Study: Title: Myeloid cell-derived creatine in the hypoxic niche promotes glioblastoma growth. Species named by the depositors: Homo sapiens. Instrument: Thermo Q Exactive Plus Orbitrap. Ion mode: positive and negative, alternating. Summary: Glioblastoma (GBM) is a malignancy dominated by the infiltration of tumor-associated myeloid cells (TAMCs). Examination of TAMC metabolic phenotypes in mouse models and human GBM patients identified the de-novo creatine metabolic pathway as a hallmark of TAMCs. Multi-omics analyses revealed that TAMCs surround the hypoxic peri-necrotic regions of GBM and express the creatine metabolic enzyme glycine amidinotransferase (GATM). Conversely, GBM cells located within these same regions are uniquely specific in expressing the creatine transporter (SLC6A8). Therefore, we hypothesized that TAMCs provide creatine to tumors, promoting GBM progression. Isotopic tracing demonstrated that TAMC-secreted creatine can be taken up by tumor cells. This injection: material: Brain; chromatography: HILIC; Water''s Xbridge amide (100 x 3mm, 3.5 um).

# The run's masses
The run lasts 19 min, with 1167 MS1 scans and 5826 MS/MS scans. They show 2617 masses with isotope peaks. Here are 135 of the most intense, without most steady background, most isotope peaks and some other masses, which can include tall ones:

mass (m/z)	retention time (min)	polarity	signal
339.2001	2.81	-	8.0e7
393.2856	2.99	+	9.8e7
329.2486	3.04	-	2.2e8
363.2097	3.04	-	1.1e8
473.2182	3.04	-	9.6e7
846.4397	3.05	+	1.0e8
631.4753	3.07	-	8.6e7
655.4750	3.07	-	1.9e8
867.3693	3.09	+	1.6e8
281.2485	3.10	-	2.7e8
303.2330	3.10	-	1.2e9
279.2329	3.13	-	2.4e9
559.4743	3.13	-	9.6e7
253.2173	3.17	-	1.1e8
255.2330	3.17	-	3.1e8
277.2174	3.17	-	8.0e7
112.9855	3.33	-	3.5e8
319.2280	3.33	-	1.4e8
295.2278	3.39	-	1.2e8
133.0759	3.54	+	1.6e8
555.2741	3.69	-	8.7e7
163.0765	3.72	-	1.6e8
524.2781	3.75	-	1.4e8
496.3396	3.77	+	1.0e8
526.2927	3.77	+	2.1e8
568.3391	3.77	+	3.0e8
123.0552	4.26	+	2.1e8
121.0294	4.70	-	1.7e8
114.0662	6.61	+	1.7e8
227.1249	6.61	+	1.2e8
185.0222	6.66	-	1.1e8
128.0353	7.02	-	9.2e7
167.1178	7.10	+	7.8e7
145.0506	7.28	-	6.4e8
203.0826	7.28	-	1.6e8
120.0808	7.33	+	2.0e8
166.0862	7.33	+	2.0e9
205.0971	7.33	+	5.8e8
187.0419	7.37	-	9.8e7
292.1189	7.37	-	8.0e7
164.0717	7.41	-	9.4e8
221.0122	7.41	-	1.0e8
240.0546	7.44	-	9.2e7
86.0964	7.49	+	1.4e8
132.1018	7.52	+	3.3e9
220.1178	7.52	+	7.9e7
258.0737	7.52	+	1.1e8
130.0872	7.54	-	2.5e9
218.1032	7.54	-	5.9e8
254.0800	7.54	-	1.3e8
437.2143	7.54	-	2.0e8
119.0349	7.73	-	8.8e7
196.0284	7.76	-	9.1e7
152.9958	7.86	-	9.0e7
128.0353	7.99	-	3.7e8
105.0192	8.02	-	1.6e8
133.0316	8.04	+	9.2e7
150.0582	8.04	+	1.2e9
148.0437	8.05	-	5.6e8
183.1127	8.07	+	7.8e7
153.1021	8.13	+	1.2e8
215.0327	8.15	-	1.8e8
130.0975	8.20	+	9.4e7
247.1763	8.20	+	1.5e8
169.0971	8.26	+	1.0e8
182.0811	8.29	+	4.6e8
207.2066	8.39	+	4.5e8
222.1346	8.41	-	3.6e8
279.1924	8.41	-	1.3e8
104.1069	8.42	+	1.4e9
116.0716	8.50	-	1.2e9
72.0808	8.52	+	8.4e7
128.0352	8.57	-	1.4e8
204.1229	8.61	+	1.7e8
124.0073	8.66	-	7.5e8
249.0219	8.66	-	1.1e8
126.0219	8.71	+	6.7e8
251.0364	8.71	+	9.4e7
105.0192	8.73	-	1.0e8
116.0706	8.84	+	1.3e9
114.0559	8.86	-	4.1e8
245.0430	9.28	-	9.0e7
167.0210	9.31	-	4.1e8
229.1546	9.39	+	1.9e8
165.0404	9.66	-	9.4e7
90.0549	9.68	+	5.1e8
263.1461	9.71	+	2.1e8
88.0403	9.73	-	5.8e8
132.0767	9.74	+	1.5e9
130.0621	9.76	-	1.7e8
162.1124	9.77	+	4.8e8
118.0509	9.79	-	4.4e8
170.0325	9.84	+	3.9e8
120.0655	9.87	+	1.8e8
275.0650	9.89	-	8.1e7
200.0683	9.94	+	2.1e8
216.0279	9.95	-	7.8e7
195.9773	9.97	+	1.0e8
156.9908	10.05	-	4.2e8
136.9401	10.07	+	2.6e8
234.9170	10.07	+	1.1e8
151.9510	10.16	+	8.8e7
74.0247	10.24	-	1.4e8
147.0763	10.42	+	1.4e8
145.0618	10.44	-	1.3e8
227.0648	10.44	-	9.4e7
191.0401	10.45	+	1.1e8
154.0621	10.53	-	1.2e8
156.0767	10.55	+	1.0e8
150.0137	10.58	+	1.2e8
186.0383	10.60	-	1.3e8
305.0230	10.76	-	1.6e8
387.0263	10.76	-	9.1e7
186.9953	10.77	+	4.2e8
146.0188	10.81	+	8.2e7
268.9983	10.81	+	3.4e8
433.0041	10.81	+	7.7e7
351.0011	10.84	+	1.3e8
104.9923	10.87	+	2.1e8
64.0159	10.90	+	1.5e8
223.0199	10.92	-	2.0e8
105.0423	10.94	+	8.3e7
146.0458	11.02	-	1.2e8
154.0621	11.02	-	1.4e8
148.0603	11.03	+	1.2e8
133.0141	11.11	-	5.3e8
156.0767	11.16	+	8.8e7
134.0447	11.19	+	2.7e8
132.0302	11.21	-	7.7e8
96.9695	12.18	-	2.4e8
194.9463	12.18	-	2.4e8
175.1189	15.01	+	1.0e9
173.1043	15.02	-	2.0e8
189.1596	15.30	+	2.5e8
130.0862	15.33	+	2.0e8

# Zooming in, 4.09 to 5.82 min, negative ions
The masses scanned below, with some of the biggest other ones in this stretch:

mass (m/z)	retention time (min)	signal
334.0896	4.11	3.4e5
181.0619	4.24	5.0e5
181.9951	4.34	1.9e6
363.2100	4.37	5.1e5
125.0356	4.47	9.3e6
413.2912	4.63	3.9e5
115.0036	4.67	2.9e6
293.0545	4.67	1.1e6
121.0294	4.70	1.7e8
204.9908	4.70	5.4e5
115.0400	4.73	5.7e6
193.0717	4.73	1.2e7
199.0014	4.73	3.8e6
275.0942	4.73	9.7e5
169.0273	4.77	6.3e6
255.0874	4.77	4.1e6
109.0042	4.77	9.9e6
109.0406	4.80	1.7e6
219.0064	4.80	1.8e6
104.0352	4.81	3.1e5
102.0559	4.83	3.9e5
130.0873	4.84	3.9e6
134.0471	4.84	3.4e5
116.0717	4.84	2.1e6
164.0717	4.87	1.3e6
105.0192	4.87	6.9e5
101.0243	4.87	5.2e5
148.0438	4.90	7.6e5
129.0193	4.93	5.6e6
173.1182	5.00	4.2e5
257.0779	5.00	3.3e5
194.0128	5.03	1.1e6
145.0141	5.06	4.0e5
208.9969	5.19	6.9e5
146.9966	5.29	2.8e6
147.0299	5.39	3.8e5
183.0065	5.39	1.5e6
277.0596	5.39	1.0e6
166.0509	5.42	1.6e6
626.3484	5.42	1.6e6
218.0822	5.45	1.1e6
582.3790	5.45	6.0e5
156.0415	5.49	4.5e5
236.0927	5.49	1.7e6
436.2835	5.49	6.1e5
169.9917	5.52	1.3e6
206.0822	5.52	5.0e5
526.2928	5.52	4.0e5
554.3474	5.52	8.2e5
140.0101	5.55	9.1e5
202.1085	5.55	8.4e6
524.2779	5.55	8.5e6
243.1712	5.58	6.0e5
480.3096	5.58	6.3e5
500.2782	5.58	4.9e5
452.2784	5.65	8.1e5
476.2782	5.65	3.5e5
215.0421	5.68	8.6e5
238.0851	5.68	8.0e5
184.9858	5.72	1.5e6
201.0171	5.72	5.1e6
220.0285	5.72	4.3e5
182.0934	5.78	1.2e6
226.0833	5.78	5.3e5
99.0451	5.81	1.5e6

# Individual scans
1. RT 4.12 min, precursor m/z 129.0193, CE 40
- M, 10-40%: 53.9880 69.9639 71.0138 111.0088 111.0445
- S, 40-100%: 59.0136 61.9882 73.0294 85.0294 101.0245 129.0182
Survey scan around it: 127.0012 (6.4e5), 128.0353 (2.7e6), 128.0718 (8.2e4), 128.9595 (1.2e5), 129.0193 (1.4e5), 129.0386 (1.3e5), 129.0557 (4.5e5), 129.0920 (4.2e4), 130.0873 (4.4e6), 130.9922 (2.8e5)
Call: Composition C5H5O4-; not identified further.
Assigned peaks: m/z 129.0182 C5H5O4- precursor; m/z 111.0088 C5H3O3- (loss of H2O); m/z 101.0245 C4H5O3- (loss of CO); m/z 85.0294 C4H5O2- (loss of CO2); m/z 73.0294 C3H5O2- (loss of C2O2); m/z 71.0138 C3H3O2- (loss of C2H2O2); m/z 59.0136 C2H3O2- (loss of C3H2O2)

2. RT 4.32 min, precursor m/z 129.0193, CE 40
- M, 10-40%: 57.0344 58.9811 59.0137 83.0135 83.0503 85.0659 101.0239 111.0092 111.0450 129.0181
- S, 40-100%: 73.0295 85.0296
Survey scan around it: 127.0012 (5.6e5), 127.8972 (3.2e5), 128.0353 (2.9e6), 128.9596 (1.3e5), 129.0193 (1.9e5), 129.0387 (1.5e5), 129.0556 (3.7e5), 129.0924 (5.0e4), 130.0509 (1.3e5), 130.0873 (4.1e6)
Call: Composition C5H5O4-; not identified further.
Assigned peaks: m/z 129.0181 C5H5O4- precursor; m/z 111.0092 C5H3O3- (loss of H2O); m/z 101.0239 C4H5O3- (loss of CO); m/z 85.0296 C4H5O2- (loss of CO2); m/z 83.0135 C4H3O2- (loss of CH2O2); m/z 73.0295 C3H5O2- (loss of C2O2); m/z 59.0137 C2H3O2- (loss of C3H2O2); m/z 57.0344 C3H5O- (loss of C2O3)

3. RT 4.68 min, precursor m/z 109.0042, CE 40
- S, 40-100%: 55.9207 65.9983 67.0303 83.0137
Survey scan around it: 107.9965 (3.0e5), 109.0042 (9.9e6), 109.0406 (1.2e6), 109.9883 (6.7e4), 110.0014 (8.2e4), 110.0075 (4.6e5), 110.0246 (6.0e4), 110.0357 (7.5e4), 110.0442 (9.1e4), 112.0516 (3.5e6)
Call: Tentative composition C4HN2O2-. Much of the strong signal is not assigned to this ion.

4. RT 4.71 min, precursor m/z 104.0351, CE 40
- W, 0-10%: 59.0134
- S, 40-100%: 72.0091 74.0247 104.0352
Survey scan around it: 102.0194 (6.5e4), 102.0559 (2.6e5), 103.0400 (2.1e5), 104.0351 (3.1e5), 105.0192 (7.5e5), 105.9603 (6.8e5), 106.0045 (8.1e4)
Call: [M-H]- of C3H7NO3; a weak lead is SERINE, NC(CO)C(=O)O or something close to it.
Chance of each structure for C3H7NO3 [M-H]-: SERINE, NC(CO)C(=O)O 0.44; other 0.56
Assigned peaks: m/z 104.0352 C3H6NO3- precursor; m/z 74.0247 C2H4NO2- (loss of CH2O); m/z 72.0091 C2H2NO2- (loss of CH4O); m/z 59.0134 C2H3O2- (loss of CH3NO)

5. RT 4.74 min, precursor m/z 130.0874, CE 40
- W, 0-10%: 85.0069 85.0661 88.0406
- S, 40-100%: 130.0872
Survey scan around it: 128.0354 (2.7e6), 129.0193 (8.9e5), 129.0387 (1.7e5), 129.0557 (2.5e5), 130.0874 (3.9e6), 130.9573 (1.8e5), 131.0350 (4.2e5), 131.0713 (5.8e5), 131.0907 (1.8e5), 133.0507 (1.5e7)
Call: Composition C6H12NO2-; not identified further.
Assigned peaks: m/z 130.0872 C6H12NO2- precursor; m/z 88.0406 C3H6NO2- (loss of C3H6); m/z 85.0661 C5H9O- (loss of CH3NO)

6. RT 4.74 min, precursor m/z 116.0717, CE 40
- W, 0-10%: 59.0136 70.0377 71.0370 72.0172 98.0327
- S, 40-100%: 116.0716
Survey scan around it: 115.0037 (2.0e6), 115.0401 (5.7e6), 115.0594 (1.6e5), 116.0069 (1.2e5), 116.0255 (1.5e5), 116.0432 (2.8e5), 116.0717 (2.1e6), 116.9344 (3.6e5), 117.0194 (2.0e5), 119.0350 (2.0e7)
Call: Tentative composition C5H10NO2-.

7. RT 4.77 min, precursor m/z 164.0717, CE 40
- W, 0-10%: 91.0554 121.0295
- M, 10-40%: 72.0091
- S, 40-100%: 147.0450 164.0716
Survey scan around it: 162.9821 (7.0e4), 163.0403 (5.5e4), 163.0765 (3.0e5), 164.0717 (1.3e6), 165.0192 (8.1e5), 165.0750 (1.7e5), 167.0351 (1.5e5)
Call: Tentatively Phenylalanine, NC(Cc1ccccc1)C(=O)O (C9H11NO2, [M-H]-).
Chance of each structure for C9H11NO2 [M-H]-: Phenylalanine, NC(Cc1ccccc1)C(=O)O 0.66; other 0.34
Assigned peaks: m/z 164.0716 C9H10NO2- precursor; m/z 147.0450 C9H7O2- (loss of NH3); m/z 121.0295 C7H5O2- (loss of C2H5N); m/z 72.0091 C2H2NO2- (loss of C7H8)

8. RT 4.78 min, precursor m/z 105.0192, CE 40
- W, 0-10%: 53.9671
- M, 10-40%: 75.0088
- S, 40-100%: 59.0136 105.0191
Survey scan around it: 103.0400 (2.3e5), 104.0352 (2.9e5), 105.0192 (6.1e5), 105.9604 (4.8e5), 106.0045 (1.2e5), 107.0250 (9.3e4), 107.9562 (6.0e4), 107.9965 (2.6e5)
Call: Composition C3H5O4-; not identified further.
Assigned peaks: m/z 105.0191 C3H5O4- precursor; m/z 75.0088 C2H3O3- (loss of CH2O); m/z 59.0136 C2H3O2- (loss of CH2O2)

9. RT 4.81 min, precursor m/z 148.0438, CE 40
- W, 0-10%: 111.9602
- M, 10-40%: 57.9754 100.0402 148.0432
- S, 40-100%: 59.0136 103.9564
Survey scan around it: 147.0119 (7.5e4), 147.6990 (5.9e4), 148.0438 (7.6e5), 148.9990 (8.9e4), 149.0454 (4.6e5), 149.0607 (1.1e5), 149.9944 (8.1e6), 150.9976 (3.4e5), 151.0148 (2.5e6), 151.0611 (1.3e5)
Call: Neutral losses: CH4S to 100.0402. Low-mass fragments fit 100.0402 C4H6NO2-, 59.0136 C2H3O2-. No confident formula. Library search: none.

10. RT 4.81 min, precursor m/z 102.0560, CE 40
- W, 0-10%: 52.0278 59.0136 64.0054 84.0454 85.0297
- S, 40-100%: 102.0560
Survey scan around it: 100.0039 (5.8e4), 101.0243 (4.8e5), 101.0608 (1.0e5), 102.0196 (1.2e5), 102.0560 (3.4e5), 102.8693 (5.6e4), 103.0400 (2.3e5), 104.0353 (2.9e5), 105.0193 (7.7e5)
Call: Ion C4H8NO2-, likely [M-H]- of C4H9NO2; structure open.
Chance of each structure for C4H9NO2 [M-H]-: Dimethylglycine, CN(C)CC(=O)O 0.30; other 0.70
Assigned peaks: m/z 102.0560 C4H8NO2- precursor; m/z 85.0297 C4H5O2- (loss of NH3); m/z 84.0454 C4H6NO- (loss of H2O); m/z 59.0136 C2H3O2- (loss of C2H5N)

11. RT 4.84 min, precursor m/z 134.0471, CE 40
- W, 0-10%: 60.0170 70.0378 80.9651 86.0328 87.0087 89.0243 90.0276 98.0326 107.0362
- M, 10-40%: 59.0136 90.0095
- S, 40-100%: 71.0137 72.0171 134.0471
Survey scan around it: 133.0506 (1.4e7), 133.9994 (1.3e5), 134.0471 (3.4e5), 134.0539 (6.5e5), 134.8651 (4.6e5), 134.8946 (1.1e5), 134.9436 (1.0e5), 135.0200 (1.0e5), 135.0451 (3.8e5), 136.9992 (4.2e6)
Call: Composition C5H4N5-; not identified further. Much of the strong signal is not assigned to this ion. The spectrum may be mixed.

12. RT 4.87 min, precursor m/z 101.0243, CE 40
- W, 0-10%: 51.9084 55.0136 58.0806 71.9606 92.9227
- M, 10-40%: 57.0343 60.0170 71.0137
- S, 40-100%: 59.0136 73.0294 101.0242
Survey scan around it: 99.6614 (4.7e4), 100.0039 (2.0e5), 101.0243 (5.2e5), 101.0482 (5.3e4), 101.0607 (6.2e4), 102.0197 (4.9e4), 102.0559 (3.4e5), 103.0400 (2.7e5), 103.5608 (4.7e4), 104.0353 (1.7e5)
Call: Composition C4H5O3-; not identified further.
Assigned peaks: m/z 101.0242 C4H5O3- precursor; m/z 73.0294 C3H5O2- (loss of CO); m/z 71.0137 C3H3O2- (loss of CH2O); m/z 59.0136 C2H3O2- (loss of C2H2O); m/z 57.0343 C3H5O- (loss of CO2)

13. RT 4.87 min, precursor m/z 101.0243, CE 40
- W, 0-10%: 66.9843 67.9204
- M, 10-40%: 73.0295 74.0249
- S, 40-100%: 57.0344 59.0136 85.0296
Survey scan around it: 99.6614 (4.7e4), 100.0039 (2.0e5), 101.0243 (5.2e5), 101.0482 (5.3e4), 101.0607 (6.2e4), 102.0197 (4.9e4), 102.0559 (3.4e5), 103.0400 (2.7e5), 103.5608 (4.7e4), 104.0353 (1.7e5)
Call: Composition C4H5O3-; not identified further.
Assigned peaks: m/z 73.0295 C3H5O2- (loss of CO); m/z 59.0136 C2H3O2- (loss of C2H2O); m/z 57.0344 C3H5O- (loss of CO2)

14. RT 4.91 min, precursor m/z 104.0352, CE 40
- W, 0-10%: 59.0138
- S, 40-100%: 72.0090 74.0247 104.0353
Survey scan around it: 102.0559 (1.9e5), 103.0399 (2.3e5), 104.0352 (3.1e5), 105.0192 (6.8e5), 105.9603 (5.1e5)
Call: [M-H]- of C3H7NO3; a weak lead is SERINE, NC(CO)C(=O)O or something close to it.
Chance of each structure for C3H7NO3 [M-H]-: SERINE, NC(CO)C(=O)O 0.44; other 0.56
Assigned peaks: m/z 104.0353 C3H6NO3- precursor; m/z 74.0247 C2H4NO2- (loss of CH2O); m/z 72.0090 C2H2NO2- (loss of CH4O); m/z 59.0138 C2H3O2- (loss of CH3NO)

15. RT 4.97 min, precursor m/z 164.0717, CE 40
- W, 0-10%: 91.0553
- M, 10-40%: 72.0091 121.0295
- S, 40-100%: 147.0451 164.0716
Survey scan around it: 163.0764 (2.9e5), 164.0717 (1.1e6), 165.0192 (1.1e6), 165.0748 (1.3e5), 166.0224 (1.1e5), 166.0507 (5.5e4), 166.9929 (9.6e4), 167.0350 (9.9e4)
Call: Tentatively Phenylalanine, NC(Cc1ccccc1)C(=O)O (C9H11NO2, [M-H]-).
Chance of each structure for C9H11NO2 [M-H]-: Phenylalanine, NC(Cc1ccccc1)C(=O)O 0.66; other 0.34
Assigned peaks: m/z 164.0716 C9H10NO2- precursor; m/z 147.0451 C9H7O2- (loss of NH3); m/z 121.0295 C7H5O2- (loss of C2H5N); m/z 72.0091 C2H2NO2- (loss of C7H8)

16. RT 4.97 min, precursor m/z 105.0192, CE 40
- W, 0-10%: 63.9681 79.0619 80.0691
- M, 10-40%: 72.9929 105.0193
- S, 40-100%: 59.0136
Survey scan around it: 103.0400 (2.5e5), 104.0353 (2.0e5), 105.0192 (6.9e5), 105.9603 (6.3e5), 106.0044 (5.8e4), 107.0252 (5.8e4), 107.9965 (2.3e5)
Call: Composition C3H5O4-; not identified further.
Assigned peaks: m/z 105.0193 C3H5O4- precursor; m/z 72.9929 C2HO3- (loss of CH4O); m/z 59.0136 C2H3O2- (loss of CH2O2)

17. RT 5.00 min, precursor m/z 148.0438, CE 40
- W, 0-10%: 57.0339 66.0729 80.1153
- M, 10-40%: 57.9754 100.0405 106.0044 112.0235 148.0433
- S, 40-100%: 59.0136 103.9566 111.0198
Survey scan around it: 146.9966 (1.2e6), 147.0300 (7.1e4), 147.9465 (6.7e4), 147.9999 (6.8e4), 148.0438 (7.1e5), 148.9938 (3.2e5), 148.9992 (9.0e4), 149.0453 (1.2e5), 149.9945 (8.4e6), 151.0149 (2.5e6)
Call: Neutral losses: 2 H2O to 112.0235, CH4S to 100.0405. Low-mass fragments fit 100.0405 C4H6NO2-, 59.0136 C2H3O2-. No confident formula. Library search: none.

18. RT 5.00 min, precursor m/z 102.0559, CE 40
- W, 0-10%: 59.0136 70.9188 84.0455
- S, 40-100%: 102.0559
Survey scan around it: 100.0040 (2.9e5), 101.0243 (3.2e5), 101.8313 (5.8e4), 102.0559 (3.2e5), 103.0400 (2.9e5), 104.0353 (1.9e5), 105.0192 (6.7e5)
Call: Ion C4H8NO2-, likely [M-H]- of C4H9NO2; structure open.
Assigned peaks: m/z 102.0559 C4H8NO2- precursor; m/z 84.0455 C4H6NO- (loss of H2O); m/z 59.0136 C2H3O2- (loss of C2H5N)

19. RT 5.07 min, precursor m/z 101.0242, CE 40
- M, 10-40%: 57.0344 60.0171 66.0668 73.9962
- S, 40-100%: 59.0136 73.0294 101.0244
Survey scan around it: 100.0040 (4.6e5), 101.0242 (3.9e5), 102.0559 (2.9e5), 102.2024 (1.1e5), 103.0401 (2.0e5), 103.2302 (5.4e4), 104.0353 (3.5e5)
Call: Composition C4H5O3-; not identified further.
Assigned peaks: m/z 101.0244 C4H5O3- precursor; m/z 73.0294 C3H5O2- (loss of CO); m/z 59.0136 C2H3O2- (loss of C2H2O); m/z 57.0344 C3H5O- (loss of CO2)

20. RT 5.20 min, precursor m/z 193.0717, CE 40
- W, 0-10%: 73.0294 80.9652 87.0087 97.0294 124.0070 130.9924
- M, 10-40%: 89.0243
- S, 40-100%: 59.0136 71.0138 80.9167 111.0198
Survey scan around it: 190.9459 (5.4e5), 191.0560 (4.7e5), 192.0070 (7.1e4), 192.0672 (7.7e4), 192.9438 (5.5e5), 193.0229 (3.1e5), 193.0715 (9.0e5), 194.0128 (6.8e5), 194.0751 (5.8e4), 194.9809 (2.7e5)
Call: Composition C7H13O6-; not identified further.
Assigned peaks: m/z 89.0243 C3H5O3-; m/z 73.0294 C3H5O2-; m/z 71.0138 C3H3O2-; m/z 59.0136 C2H3O2-

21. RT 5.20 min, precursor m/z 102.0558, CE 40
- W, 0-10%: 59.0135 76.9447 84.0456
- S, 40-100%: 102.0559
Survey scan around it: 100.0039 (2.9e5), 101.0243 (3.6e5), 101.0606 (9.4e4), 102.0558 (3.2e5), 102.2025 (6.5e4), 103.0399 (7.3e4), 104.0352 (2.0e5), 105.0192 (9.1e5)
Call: Composition C4H8NO2-; not identified further.
Assigned peaks: m/z 102.0559 C4H8NO2- precursor; m/z 84.0456 C4H6NO- (loss of H2O); m/z 59.0135 C2H3O2- (loss of C2H5N)

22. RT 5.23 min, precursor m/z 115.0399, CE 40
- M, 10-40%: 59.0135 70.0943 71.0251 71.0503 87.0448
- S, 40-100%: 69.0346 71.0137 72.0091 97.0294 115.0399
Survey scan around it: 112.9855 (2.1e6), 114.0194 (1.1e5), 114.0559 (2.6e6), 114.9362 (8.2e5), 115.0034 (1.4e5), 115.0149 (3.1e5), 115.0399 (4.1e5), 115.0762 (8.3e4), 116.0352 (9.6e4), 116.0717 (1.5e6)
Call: Composition C5H7O3-; not identified further.
Assigned peaks: m/z 115.0399 C5H7O3- precursor; m/z 97.0294 C5H5O2- (loss of H2O); m/z 87.0448 C4H7O2- (loss of CO); m/z 71.0503 C4H7O- (loss of CO2); m/z 71.0137 C3H3O2- (loss of C2H4O); m/z 69.0346 C4H5O- (loss of CH2O2); m/z 59.0135 C2H3O2- (loss of C3H4O)

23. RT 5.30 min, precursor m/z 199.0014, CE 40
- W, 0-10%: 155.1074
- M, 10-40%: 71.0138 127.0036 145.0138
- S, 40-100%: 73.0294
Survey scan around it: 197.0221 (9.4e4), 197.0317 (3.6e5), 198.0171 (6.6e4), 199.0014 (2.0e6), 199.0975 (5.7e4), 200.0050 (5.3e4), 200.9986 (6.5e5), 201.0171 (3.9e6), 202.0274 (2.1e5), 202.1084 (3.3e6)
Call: Low-mass fragments fit 127.0036 C5H3O4-, 73.0294 C3H5O2-, 71.0138 C3H3O2-. Candidate ion formulas, none certain: C4H8O7P- 0.48; C5H8ClO6- 0.45. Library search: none.

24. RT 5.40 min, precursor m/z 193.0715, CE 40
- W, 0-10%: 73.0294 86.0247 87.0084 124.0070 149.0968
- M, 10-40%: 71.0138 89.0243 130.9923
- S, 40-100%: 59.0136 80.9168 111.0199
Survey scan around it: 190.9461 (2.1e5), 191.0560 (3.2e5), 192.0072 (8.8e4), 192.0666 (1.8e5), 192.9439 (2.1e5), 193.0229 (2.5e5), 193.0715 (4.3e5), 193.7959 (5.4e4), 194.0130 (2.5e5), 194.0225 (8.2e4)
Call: Composition C7H13O6-; not identified further. Much of the strong signal is not assigned to this ion. The spectrum may be mixed.

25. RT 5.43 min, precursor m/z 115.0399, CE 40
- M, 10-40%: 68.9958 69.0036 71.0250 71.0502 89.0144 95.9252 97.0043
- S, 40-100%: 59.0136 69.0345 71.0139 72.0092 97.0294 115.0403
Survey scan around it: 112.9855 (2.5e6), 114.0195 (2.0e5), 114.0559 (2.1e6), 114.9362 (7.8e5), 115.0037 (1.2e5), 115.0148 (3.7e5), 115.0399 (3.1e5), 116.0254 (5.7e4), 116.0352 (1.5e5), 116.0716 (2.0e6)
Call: Composition C5H7O3-; not identified further. This scan alone may not settle the call. The spectrum may be mixed.
Assigned peaks: m/z 115.0403 C5H7O3- precursor; m/z 97.0294 C5H5O2- (loss of H2O); m/z 71.0502 C4H7O- (loss of CO2); m/z 71.0139 C3H3O2- (loss of C2H4O); m/z 69.0345 C4H5O- (loss of CH2O2); m/z 59.0136 C2H3O2- (loss of C3H4O)

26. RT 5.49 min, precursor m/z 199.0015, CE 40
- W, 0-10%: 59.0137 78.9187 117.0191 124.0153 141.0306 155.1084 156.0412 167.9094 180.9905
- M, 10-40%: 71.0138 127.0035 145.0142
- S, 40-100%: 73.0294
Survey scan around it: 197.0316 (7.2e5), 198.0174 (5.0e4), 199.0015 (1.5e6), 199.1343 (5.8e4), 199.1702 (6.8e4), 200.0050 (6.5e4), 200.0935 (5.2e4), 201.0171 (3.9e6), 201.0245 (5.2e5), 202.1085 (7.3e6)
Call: Candidate ion formulas, none certain: C4H8O7P- 0.59; C5H8ClO6- 0.41. Top candidate: [M-H]- of C4H9O7P. Under C4H8O7P-: assigned ions: 73.0294 C3H5O2-, 71.0138 C3H3O2-, 59.0137 C2H3O2-. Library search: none.

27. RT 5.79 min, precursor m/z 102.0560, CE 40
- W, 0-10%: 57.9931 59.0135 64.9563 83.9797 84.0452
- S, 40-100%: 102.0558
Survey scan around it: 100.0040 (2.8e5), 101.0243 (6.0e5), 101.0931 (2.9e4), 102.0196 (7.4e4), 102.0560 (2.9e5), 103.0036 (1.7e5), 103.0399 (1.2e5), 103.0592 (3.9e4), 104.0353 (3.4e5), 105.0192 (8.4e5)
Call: Ion C4H8NO2-, likely [M-H]- of C4H9NO2; structure open.
Chance of each structure for C4H9NO2 [M-H]-: Dimethylglycine, CN(C)CC(=O)O 0.30; other 0.70
Assigned peaks: m/z 102.0558 C4H8NO2- precursor; m/z 84.0452 C4H6NO- (loss of H2O); m/z 59.0135 C2H3O2- (loss of C2H5N); m/z 57.9931 CNO2- (loss of C3H8)

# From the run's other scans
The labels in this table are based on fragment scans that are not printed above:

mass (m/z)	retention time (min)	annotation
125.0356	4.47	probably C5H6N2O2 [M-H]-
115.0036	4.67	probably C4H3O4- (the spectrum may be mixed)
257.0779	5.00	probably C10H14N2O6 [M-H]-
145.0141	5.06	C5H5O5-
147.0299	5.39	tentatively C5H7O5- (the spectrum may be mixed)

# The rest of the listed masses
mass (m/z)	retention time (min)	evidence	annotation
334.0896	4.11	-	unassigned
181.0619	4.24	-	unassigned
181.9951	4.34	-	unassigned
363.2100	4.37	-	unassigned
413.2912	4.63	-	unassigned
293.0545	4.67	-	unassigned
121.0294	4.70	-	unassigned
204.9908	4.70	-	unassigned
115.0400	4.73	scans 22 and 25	C5H7O3-
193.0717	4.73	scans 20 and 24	C7H13O6-
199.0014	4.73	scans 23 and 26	unassigned
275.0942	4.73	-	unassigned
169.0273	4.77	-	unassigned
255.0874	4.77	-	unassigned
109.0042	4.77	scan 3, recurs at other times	tentatively C4HN2O2- (the spectrum may be mixed) (perhaps background, or a peak's tail)
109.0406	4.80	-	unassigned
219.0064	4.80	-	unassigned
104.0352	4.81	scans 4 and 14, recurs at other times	tentatively SERINE or an isomer, C3H7NO3 [M-H]- (perhaps background, or a peak's tail)
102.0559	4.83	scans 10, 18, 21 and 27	probably C4H9NO2 [M-H]-
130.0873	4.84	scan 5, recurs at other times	C6H12NO2- (perhaps background, or a peak's tail)
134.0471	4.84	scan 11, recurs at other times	probably C5H4N5- (the spectrum may be mixed) (perhaps background, or a peak's tail)
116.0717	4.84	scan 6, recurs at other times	tentatively C5H10NO2- (perhaps background, or a peak's tail)
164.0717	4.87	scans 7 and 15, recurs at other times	tentatively Phenylalanine, C9H11NO2 [M-H]- (perhaps background, or a peak's tail)
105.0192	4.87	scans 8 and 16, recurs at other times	C3H5O4- (perhaps background, or a peak's tail)
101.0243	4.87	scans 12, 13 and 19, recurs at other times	C4H5O3- (perhaps background, or a peak's tail)
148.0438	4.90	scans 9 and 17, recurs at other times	unassigned (perhaps background, or a peak's tail)
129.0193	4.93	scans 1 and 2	C5H5O4-
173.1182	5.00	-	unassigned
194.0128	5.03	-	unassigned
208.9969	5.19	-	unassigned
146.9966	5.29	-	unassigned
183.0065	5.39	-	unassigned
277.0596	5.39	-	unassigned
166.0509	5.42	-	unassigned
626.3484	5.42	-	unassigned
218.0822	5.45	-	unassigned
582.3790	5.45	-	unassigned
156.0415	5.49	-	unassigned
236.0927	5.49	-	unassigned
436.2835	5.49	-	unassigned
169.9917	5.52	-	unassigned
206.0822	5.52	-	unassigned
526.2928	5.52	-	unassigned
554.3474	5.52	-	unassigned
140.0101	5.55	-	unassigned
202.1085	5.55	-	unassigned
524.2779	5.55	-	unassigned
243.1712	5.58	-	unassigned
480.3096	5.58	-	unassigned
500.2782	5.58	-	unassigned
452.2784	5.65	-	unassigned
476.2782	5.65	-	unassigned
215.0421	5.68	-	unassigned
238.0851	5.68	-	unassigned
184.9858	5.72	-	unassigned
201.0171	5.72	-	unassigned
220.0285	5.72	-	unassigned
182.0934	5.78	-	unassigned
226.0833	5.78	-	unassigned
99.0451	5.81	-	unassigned